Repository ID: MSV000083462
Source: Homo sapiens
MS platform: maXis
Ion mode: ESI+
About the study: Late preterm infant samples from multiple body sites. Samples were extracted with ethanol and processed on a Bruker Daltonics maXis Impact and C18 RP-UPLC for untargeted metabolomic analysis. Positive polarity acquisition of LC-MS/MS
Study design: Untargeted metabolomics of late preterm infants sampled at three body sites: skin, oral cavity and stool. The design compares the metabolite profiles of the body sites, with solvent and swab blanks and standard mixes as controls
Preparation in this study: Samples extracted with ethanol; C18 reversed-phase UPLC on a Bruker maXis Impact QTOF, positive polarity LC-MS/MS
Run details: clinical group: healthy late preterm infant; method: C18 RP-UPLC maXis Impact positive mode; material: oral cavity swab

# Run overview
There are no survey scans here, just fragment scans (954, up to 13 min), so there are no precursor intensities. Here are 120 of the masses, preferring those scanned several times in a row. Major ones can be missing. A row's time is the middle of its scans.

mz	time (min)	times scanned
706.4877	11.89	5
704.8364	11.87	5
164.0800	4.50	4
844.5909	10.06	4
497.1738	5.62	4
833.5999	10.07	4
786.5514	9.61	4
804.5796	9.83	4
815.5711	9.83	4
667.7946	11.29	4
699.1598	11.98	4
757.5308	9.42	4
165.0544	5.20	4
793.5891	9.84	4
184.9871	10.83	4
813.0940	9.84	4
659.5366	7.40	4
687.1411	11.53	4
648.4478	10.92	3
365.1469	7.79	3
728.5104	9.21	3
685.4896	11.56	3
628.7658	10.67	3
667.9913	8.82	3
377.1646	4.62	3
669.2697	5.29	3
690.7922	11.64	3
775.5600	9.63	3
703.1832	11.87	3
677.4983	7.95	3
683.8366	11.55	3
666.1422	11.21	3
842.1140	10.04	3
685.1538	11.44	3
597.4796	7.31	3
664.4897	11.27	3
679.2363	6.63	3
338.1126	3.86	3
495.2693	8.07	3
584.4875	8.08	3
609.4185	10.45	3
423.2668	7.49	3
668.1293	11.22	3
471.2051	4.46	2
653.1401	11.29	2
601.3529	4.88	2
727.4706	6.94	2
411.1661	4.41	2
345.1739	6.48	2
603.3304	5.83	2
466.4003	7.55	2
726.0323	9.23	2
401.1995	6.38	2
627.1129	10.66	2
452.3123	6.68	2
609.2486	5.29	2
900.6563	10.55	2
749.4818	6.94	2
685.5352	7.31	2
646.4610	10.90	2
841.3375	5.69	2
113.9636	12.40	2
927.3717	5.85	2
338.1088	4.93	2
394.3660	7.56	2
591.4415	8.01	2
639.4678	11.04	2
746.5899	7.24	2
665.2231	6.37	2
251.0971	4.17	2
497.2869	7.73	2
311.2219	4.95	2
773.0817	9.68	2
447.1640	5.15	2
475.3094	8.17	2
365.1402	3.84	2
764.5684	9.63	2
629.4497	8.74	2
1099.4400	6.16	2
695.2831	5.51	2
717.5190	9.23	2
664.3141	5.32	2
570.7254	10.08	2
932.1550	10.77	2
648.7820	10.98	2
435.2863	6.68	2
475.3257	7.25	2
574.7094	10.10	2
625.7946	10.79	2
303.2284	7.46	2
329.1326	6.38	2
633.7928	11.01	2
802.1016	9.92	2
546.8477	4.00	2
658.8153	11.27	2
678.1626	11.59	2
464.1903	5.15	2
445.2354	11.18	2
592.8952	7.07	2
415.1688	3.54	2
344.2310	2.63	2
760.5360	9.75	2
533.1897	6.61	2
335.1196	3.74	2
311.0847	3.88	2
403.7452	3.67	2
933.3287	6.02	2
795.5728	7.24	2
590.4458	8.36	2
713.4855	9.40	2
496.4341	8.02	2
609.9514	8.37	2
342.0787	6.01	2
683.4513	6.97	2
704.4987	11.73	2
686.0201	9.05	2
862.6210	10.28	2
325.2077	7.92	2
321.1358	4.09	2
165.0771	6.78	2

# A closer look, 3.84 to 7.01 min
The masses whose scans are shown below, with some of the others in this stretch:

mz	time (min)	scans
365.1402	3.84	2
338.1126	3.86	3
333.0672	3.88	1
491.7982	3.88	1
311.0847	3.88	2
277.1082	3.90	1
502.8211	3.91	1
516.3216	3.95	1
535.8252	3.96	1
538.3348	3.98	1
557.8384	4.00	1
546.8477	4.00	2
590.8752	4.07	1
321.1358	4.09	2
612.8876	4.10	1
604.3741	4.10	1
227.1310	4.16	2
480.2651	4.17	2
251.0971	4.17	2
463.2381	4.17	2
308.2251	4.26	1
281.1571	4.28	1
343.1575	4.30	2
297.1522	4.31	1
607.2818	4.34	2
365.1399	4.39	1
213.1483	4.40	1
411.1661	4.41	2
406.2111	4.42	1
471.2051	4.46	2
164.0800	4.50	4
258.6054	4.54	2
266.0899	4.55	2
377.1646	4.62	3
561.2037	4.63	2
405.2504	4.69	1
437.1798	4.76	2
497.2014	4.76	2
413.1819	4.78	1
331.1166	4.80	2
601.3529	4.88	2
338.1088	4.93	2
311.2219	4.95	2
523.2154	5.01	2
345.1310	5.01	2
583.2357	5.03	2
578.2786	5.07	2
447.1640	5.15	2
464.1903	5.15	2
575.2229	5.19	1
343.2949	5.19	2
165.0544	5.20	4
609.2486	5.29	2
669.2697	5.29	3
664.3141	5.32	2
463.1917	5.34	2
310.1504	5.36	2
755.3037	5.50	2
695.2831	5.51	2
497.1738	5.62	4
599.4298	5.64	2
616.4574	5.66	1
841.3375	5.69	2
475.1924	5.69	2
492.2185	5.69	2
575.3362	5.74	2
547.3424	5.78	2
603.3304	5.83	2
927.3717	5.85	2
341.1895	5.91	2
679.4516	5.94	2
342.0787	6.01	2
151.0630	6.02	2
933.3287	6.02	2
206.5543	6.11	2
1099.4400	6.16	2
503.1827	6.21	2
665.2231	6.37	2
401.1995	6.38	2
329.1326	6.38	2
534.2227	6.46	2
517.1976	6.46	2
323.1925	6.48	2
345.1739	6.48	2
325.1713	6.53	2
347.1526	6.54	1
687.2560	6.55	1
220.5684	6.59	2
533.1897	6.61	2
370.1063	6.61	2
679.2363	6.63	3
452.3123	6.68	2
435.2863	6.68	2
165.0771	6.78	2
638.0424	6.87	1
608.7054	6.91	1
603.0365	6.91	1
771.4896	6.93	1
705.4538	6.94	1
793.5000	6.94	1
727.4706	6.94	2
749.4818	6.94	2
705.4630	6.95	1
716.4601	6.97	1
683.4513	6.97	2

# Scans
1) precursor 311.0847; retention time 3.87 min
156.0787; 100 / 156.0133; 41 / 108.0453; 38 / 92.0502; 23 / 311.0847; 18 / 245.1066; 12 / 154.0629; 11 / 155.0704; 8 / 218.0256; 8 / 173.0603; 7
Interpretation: Tentatively Sulfadimethoxine, COc1cc(NS(=O)(=O)c2ccc(N)cc2)nc(OC)n1 or a related isomer (C12H14N4O4S, [M+H]+). This scan alone may not settle the call. Estimated probability 0.59.
Peaks: 311.0847 = C12H15N4O4S+ precursor | 245.1066 = C12H13N4O2+ loss of H2O2S | 156.0133 = C6H6NO2S+ loss of C6H9N3O2 | 155.0704 = C8H11O3+ loss of C4H4N4OS | 108.0453 = C6H6NO+ | 92.0502 = C6H6N+
Candidates for C12H14N4O4S [M+H]+, with the chance of each: Sulfadimethoxine, COc1cc(NS(=O)(=O)c2ccc(N)cc2)nc(OC)n1 20% | Sulfadoxine, COc1ncnc(NS(=O)(=O)c2ccc(N)cc2)c1OC 6% | other 74%

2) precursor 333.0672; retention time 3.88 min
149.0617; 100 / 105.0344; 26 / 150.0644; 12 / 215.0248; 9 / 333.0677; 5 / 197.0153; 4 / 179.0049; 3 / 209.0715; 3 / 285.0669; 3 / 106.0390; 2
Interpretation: Comes out with scan 1, and together they fit one molecule, C12H14N4O4S, as [M+H]+ there and [M+Na]+ here. [M+Na]+ of C12H14N4O4S; best candidate, uncertain: Sulfadimethoxine, COc1cc(NS(=O)(=O)c2ccc(N)cc2)nc(OC)n1. This ion alone may not settle the call. Estimated probability 0.62.
Peaks: 105.0344 = C7H5O+

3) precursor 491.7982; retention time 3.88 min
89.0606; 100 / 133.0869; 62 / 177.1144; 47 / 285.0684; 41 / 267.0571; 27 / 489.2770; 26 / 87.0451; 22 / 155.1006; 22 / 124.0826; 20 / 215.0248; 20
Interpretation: Fragments with one fitting formula: 89.0606 C4H9O2+, 87.0451 C4H7O2+. Commonly read as 89.0606 (polyethylene glycol unit), though other structures fit.

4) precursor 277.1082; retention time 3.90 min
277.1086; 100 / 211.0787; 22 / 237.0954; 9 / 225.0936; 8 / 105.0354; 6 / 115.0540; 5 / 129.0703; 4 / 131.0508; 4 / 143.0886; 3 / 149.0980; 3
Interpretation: Ion formula probably C15H17O5+.

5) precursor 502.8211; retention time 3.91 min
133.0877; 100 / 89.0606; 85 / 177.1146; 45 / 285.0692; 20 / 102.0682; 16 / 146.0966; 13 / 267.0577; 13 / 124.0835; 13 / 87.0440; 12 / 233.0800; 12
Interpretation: Fragments with one fitting formula: 89.0606 C4H9O2+, 87.0440 C4H7O2+. Commonly read as 89.0606 (polyethylene glycol unit), though other structures fit.

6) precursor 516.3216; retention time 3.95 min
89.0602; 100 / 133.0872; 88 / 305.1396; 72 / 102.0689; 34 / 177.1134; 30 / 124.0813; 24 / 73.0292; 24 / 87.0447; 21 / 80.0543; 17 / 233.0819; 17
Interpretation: Ion formula probably C26H46NO9+. This scan alone may not settle the call. Estimated probability 0.69.
Peaks: 233.0819 = C13H13O4+ | 177.1134 = C8H17O4+ | 133.0872 = C6H13O3+ | 89.0602 = C4H9O2+ | 87.0447 = C4H7O2+ | 73.0292 = C3H5O2+

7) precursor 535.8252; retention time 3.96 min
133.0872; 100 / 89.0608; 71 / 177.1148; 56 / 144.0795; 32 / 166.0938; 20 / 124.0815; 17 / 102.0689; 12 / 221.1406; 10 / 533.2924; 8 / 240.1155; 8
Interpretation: Fragments with one fitting formula: 89.0608 C4H9O2+. Commonly read as 89.0608 (polyethylene glycol unit), though other structures fit.

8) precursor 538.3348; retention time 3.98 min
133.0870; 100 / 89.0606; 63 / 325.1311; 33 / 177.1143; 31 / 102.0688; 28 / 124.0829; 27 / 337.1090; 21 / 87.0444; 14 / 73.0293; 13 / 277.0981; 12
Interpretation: Fragments with one fitting formula: 89.0606 C4H9O2+, 87.0444 C4H7O2+, 73.0293 C3H5O2+. Commonly read as 89.0606 (polyethylene glycol unit), though other structures fit.

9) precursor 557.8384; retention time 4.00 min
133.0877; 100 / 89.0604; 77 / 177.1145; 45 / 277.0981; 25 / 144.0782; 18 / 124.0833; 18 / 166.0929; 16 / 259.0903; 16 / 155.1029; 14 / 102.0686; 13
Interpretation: Fragments with one fitting formula: 89.0604 C4H9O2+. Commonly read as 89.0604 (polyethylene glycol unit), though other structures fit.

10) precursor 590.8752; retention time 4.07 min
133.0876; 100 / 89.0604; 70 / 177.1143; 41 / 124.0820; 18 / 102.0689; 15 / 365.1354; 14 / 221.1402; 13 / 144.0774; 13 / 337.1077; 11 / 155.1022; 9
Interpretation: Fragments with one fitting formula: 89.0604 C4H9O2+. Commonly read as 89.0604 (polyethylene glycol unit), though other structures fit.

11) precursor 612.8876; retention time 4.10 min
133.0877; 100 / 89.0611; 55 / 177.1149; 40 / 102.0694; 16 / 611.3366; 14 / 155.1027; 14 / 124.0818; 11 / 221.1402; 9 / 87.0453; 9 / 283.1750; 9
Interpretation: Fragments with one fitting formula: 89.0611 C4H9O2+, 87.0453 C4H7O2+. Commonly read as 89.0611 (polyethylene glycol unit), though other structures fit.

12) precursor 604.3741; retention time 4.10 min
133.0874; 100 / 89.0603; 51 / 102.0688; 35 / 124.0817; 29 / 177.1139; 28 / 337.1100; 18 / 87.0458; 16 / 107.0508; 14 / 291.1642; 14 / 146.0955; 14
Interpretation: Fragments with one fitting formula: 89.0603 C4H9O2+, 87.0458 C4H7O2+. Commonly read as 89.0603 (polyethylene glycol unit), though other structures fit.

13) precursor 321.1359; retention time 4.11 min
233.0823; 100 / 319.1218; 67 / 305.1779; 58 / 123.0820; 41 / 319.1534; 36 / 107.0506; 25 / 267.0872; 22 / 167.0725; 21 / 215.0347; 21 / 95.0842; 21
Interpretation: Ion formula probably C17H21O6+. This scan alone may not settle the call. Estimated probability 0.70.
Peaks: 267.0872 = C13H15O6+ loss of C4H6 | 233.0823 = C13H13O4+ loss of C4H8O2 | 167.0725 = C9H11O3+ loss of C8H10O3 | 123.0820 = C8H11O+ loss of C9H10O5 | 107.0506 = C7H7O+ | 95.0842 = C7H11+

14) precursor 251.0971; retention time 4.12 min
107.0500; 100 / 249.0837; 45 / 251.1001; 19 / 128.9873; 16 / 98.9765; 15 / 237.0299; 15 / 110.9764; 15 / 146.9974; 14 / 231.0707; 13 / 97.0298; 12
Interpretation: Ranked ion formulas (unconfirmed): C11H15N4OS+, score 0.55. The first would be C11H14N4OS as [M+H]+.

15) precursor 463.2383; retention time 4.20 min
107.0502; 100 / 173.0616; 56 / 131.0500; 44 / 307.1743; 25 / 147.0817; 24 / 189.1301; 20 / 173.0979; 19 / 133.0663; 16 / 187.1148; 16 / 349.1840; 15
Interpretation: Tentatively OCC1OC(OC(CCCCc2ccc(O)cc2)CCc2ccc(O)cc2)C(O)C(O)C1O or a related isomer (C25H34O8, [M+H]+). This scan alone may not settle the call. Estimated probability 0.65.
Peaks: 307.1743 = C14H27O7+ loss of C11H8O | 173.0979 = C12H13O+ | 173.0616 = C11H9O2+ | 147.0817 = C10H11O+ | 133.0663 = C9H9O+ | 131.0500 = C9H7O+ | 107.0502 = C7H7O+

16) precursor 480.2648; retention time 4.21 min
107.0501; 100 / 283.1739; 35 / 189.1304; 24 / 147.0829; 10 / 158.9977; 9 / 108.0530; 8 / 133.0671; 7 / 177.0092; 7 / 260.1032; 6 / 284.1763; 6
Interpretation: Comes out with scan 15, and together they fit one molecule, C25H34O8, as [M+H]+ there and [M+NH4]+ here. Tentatively OCC1OC(OC(CCCCc2ccc(O)cc2)CCc2ccc(O)cc2)C(O)C(O)C1O or a related isomer (C25H34O8, [M+NH4]+). Estimated probability 0.68. Likely class: Diarylheptanoids.
Peaks: 283.1739 = C12H27O7+ loss of C13H11NO | 107.0501 = C7H7O+

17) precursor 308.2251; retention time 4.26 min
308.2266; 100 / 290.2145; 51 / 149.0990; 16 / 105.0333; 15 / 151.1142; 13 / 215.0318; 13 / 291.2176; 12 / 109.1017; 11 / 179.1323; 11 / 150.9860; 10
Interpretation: Ion formula probably C18H30NO3+. Estimated probability 0.80.
Peaks: 290.2145 = C18H28NO2+ loss of H2O | 109.1017 = C8H13+ loss of C10H17NO3 | 105.0333 = C7H5O+

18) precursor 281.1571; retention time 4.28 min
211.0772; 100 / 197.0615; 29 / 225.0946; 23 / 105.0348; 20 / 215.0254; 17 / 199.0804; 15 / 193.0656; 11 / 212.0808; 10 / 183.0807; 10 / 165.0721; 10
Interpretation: Ion formula probably C19H21O2+. This scan alone may not settle the call. Estimated probability 0.80.
Peaks: 211.0772 = C14H11O2+ loss of C5H10 | 197.0615 = C13H9O2+ loss of C6H12 | 193.0656 = C14H9O+ loss of C5H12O | 183.0807 = C13H11O+ loss of C6H10O | 165.0721 = C13H9+ loss of C6H12O2 | 105.0348 = C7H5O+ loss of C12H16O

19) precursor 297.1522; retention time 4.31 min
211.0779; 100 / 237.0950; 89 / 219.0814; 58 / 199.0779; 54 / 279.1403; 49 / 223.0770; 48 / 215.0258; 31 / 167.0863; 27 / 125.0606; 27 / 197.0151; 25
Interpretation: Likely metal adduct ion. Estimated probability 0.77.

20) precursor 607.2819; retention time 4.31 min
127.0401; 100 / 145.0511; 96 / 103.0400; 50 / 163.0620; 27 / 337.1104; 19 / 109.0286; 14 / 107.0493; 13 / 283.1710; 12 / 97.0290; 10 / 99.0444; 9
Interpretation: Likely formula C31H42O12 ([M+H]+, ion C31H43O12+). This scan alone may not settle the call. Estimated probability 0.78.
Peaks: 337.1104 = C13H21O10+ | 283.1710 = C19H23O2+ | 163.0620 = C6H11O5+ | 145.0511 = C6H9O4+ | 127.0401 = C6H7O3+ | 109.0286 = C6H5O2+ | 107.0493 = C7H7O+ | 103.0400 = C4H7O3+ | 99.0444 = C5H7O2+ | 97.0290 = C5H5O2+
Candidates for C31H42O12 [M+H]+, with the chance of each: CC(O)(CC(=O)O)CC(=O)OCC1OC(OC(CCCCc2ccc(O)cc2)CCc2ccc(O)cc2)C(O)C(O)C1O (in silico) 11% | other 89%

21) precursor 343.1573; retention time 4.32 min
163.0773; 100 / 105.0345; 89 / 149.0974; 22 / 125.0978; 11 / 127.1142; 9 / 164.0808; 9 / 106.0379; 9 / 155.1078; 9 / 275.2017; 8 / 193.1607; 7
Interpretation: Tentatively Di(propylene glycol) dibenzoate, CC(COCC(C)OC(=O)c1ccccc1)OC(=O)c1ccccc1 or a related isomer (C20H22O5, [M+H]+). Estimated probability 0.58.
Peaks: 163.0773 = C10H11O2+ loss of C10H12O3 | 155.1078 = C9H15O2+ loss of C11H8O3 | 149.0974 = C10H13O+ loss of C10H10O4 | 125.0978 = C8H13O+ | 105.0345 = C7H5O+
Candidates for C20H22O5 [M+H]+, with the chance of each: Di(propylene glycol) dibenzoate, CC(COCC(C)OC(=O)c1ccccc1)OC(=O)c1ccccc1 43% | 3-(3-benzoyloxypropoxy)propyl benzoate, O=C(OCCCOCCCOC(=O)c1ccccc1)c1ccccc1 7% | other 50%

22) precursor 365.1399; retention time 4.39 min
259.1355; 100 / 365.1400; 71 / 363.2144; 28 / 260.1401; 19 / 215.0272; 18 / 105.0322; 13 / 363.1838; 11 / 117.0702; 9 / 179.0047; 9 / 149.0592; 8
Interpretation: Ion formula probably C20H22NaO5+. This scan alone may not settle the call. Estimated probability 0.76.
Peaks: 365.1400 = C20H22NaO5+ precursor | 259.1355 = C16H19O3+ loss of C4H3NaO2 | 117.0702 = C9H9+

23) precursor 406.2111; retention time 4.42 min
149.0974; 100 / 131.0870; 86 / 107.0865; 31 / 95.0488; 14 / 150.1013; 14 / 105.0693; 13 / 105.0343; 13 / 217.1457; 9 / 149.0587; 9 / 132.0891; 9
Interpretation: Likely formula C18H28O9 ([M+NH4]+, ion C18H32NO9+). Estimated probability 0.72.
Peaks: 217.1457 = C11H21O4+ loss of C7H11NO5 | 149.0974 = C10H13O+ | 149.0587 = C9H9O2+ | 131.0870 = C10H11+ | 107.0865 = C8H11+ | 105.0693 = C8H9+ | 105.0343 = C7H5O+ | 95.0488 = C6H7O+

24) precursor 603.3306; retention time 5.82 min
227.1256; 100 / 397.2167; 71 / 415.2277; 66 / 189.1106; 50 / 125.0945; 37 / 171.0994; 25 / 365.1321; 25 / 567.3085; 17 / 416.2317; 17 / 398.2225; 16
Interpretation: Ion formula probably C30H51O12+. This ion alone may not settle the call. Much of the strong signal is not assigned to this ion.

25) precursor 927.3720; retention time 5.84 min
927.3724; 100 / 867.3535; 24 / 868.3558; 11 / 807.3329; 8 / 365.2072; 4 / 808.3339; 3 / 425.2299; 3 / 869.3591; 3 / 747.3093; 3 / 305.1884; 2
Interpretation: Losses from the precursor: C2H4O2 to 867.3535, C6H12O6 to 747.3093.

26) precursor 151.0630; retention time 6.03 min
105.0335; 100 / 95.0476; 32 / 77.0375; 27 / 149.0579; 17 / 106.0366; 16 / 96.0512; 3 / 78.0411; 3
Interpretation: Likely formula C6H6N4O ([M+H]+, ion C6H7N4O+). This scan alone may not settle the call. Estimated probability 0.82.

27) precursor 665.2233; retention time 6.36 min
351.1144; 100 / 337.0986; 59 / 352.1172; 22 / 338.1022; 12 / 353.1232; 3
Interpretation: Ranked ion formulas (unconfirmed): C35H37O13+, score 0.23.

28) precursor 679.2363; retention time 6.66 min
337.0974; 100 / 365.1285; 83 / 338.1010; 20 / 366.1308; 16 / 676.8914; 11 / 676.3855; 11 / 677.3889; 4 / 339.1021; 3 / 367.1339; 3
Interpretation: Ranked ion formulas (unconfirmed): C36H39O13+, score 0.26.

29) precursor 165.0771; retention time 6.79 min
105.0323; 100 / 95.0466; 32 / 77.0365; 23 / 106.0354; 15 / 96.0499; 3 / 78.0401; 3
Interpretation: Ranked ion formulas (unconfirmed): C7H9N4O+, score 0.12.

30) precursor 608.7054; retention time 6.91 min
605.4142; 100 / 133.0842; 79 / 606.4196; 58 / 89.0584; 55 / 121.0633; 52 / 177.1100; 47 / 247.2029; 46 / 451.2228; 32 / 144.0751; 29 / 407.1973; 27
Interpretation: Fragments with one fitting formula: 144.0751 C5H10N3O2+, 89.0584 C4H9O2+. Commonly read as 89.0584 (polyethylene glycol unit), though other structures fit.

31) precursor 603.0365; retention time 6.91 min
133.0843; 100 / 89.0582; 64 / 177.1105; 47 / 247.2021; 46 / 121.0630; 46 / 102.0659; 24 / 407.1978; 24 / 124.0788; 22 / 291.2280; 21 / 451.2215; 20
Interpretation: Fragments with one fitting formula: 89.0582 C4H9O2+. Commonly read as 89.0582 (polyethylene glycol unit), though other structures fit.

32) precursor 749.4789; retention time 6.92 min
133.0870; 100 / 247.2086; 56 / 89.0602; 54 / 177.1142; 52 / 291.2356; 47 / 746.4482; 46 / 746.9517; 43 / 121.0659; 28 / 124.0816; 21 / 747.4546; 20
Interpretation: Fragments with one fitting formula: 89.0602 C4H9O2+. Commonly read as 89.0602 (polyethylene glycol unit), though other structures fit.

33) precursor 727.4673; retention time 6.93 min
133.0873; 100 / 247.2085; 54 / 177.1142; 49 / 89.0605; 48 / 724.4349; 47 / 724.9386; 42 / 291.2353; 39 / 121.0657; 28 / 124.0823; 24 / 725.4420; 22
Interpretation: Fragments with one fitting formula: 89.0605 C4H9O2+. Commonly read as 89.0605 (polyethylene glycol unit), though other structures fit.

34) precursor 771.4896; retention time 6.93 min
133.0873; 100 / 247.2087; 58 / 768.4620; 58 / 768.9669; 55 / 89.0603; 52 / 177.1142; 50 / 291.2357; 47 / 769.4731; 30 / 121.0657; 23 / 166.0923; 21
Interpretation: Fragments with one fitting formula: 89.0603 C4H9O2+. Commonly read as 89.0603 (polyethylene glycol unit), though other structures fit.

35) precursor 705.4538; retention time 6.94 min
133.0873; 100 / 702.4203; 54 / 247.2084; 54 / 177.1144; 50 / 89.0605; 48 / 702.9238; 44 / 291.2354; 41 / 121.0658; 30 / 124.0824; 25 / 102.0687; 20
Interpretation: Fragments with one fitting formula: 89.0605 C4H9O2+. Commonly read as 89.0605 (polyethylene glycol unit), though other structures fit.

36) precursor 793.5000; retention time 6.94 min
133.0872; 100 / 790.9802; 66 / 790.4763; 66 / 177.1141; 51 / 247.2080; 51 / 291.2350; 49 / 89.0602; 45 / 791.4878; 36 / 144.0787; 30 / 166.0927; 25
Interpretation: Fragments with one fitting formula: 89.0602 C4H9O2+. Commonly read as 89.0602 (polyethylene glycol unit), though other structures fit.

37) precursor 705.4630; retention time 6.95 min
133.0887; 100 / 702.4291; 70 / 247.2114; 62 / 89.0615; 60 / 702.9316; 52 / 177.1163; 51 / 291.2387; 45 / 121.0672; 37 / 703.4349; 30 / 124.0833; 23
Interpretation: Fragments with one fitting formula: 89.0615 C4H9O2+. Commonly read as 89.0615 (polyethylene glycol unit), though other structures fit.

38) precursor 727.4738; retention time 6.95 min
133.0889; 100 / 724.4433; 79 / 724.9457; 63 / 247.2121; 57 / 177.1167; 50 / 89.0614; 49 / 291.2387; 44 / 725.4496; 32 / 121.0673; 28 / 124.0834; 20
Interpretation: Fragments with one fitting formula: 89.0614 C4H9O2+. Commonly read as 89.0614 (polyethylene glycol unit), though other structures fit.

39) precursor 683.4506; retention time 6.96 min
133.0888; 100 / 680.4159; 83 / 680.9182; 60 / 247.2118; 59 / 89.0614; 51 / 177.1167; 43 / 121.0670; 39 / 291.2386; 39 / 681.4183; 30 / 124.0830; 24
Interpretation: Fragments with one fitting formula: 89.0614 C4H9O2+. Commonly read as 89.0614 (polyethylene glycol unit), though other structures fit.

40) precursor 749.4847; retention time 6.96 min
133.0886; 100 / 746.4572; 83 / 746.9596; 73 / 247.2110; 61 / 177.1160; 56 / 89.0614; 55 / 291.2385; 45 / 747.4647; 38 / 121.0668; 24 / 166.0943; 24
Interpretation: Fragments with one fitting formula: 89.0614 C4H9O2+. Commonly read as 89.0614 (polyethylene glycol unit), though other structures fit.

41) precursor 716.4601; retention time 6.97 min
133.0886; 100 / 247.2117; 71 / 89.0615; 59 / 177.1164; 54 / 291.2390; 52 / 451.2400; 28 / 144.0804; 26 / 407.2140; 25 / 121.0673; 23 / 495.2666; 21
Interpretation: Fragments with one fitting formula: 89.0615 C4H9O2+. Commonly read as 89.0615 (polyethylene glycol unit), though other structures fit.

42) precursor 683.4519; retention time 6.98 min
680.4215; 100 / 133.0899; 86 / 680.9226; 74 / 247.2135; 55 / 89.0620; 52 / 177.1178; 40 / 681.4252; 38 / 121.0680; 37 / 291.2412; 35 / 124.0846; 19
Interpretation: No annotation.

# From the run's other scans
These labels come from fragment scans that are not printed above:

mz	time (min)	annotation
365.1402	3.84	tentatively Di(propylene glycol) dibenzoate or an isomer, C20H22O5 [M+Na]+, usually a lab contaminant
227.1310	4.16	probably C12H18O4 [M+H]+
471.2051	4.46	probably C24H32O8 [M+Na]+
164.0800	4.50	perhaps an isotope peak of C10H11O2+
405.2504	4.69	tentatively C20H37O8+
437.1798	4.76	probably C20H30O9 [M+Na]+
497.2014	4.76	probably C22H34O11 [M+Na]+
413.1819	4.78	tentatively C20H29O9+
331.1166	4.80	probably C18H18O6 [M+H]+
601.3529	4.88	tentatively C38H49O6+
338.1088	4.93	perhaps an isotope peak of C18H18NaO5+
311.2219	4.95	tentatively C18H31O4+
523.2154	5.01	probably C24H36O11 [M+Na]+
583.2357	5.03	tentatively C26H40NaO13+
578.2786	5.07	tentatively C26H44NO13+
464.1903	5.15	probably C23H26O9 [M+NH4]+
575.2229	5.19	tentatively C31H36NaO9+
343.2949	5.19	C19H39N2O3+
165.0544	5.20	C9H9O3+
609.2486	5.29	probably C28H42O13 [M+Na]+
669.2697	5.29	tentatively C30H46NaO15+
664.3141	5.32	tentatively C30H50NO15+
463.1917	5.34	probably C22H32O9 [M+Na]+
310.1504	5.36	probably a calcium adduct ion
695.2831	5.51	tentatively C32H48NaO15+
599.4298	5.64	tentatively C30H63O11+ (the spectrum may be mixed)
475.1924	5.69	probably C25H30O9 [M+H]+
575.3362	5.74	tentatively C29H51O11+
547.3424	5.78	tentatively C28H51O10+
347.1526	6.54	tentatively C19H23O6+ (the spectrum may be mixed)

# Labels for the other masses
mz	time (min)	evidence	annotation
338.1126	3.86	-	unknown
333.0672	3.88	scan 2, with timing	probably [M+Na]+ of the molecule that gives 311.0847 (tentatively Sulfadimethoxine or an isomer), often an added standard
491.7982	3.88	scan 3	unknown
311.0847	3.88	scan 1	tentatively Sulfadimethoxine or an isomer, C12H14N4O4S [M+H]+, often an added standard
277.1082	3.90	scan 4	tentatively C15H17O5+
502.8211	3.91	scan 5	unknown
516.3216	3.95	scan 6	tentatively C26H46NO9+
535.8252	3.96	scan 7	unknown
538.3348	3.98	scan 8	unknown
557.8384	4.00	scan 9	unknown
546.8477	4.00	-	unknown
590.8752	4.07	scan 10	unknown
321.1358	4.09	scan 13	tentatively C17H21O6+
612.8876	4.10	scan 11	unknown
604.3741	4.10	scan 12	unknown
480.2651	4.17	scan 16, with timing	probably [M+NH4]+ of the molecule that gives 463.2381 (C25H34O8)
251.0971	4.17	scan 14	unknown
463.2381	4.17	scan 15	tentatively OCC1OC(OC(CCCCc2ccc(O)cc2)CCc2ccc(O)cc2)C(O)C(O)C1O or an isomer, C25H34O8 [M+H]+
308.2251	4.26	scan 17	tentatively C18H30NO3+
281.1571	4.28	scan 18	tentatively C19H21O2+
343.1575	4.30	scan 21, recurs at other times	tentatively Di(propylene glycol) dibenzoate or an isomer, C20H22O5 [M+H]+, usually a lab contaminant (perhaps background, or a peak's tail)
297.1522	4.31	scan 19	probably a metal adduct ion
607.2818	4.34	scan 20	probably C31H42O12 [M+H]+
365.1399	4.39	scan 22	tentatively C20H22NaO5+
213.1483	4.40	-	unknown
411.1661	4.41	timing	probably [M+Na]+ of the molecule that gives 406.2111 (C18H28O9)
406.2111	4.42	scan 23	probably C18H28O9 [M+NH4]+
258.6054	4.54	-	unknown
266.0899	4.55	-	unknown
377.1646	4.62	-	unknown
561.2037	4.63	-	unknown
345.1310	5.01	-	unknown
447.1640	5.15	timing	probably [M+H]+ of the molecule that gives 464.1903 (C23H26O9)
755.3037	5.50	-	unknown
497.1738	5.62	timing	probably [M+Na]+ of the molecule that gives 475.1924 (C25H30O9)
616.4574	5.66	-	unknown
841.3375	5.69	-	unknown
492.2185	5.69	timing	probably [M+NH4]+ of the molecule that gives 475.1924 (C25H30O9)
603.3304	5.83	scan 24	tentatively C30H51O12+ (the spectrum may be mixed)
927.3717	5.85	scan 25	unknown
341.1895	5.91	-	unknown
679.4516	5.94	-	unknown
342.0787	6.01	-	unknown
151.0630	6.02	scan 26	probably C6H6N4O [M+H]+
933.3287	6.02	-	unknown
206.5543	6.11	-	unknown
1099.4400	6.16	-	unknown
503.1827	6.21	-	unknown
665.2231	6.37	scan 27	unknown
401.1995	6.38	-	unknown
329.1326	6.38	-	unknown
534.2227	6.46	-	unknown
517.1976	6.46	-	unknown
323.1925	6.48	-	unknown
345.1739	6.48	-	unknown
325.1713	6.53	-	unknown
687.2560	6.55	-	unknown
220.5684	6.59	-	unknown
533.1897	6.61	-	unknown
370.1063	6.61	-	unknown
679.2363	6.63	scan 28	unknown
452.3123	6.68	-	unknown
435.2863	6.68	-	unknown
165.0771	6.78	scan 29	unknown
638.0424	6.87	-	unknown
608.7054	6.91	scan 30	unknown
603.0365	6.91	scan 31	unknown
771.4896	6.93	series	likely a PEG-type polymer or detergent, in a series 44.026 Da apart in neutral mass
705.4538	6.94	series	likely a PEG-type polymer or detergent, in a series 44.026 Da apart in neutral mass
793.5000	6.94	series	likely a PEG-type polymer or detergent, in a series 44.026 Da apart in neutral mass
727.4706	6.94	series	likely a PEG-type polymer or detergent, in a series 44.026 Da apart in neutral mass
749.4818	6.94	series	likely a PEG-type polymer or detergent, in a series 44.026 Da apart in neutral mass
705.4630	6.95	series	likely a PEG-type polymer or detergent, in a series 44.026 Da apart in neutral mass
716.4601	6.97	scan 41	unknown
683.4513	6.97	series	likely a PEG-type polymer or detergent, in a series 44.026 Da apart in neutral mass

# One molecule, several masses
- At 3.88 min, 2 masses probably come from one molecule, tentatively Sulfadimethoxine or an isomer (C12H14N4O4S), often an added standard: 311.0847 [M+H]+ and 333.0672 [M+Na]+.
- At 4.17 min, 2 masses probably come from one molecule, tentatively OCC1OC(OC(CCCCc2ccc(O)cc2)CCc2ccc(O)cc2)C(O)C(O)C1O or an isomer (C25H34O8): 463.2381 [M+H]+ and 480.2651 [M+NH4]+.
- At 4.42 min, 2 masses probably come from one molecule, C18H28O9: 406.2111 [M+NH4]+ and 411.1661 [M+Na]+.
- At 5.15 min, 2 masses probably come from one molecule, C23H26O9: 464.1903 [M+NH4]+ and 447.1640 [M+H]+.
- At 5.69 min, 3 masses probably come from one molecule, C25H30O9: 475.1924 [M+H]+, 497.1738 [M+Na]+ and 492.2185 [M+NH4]+.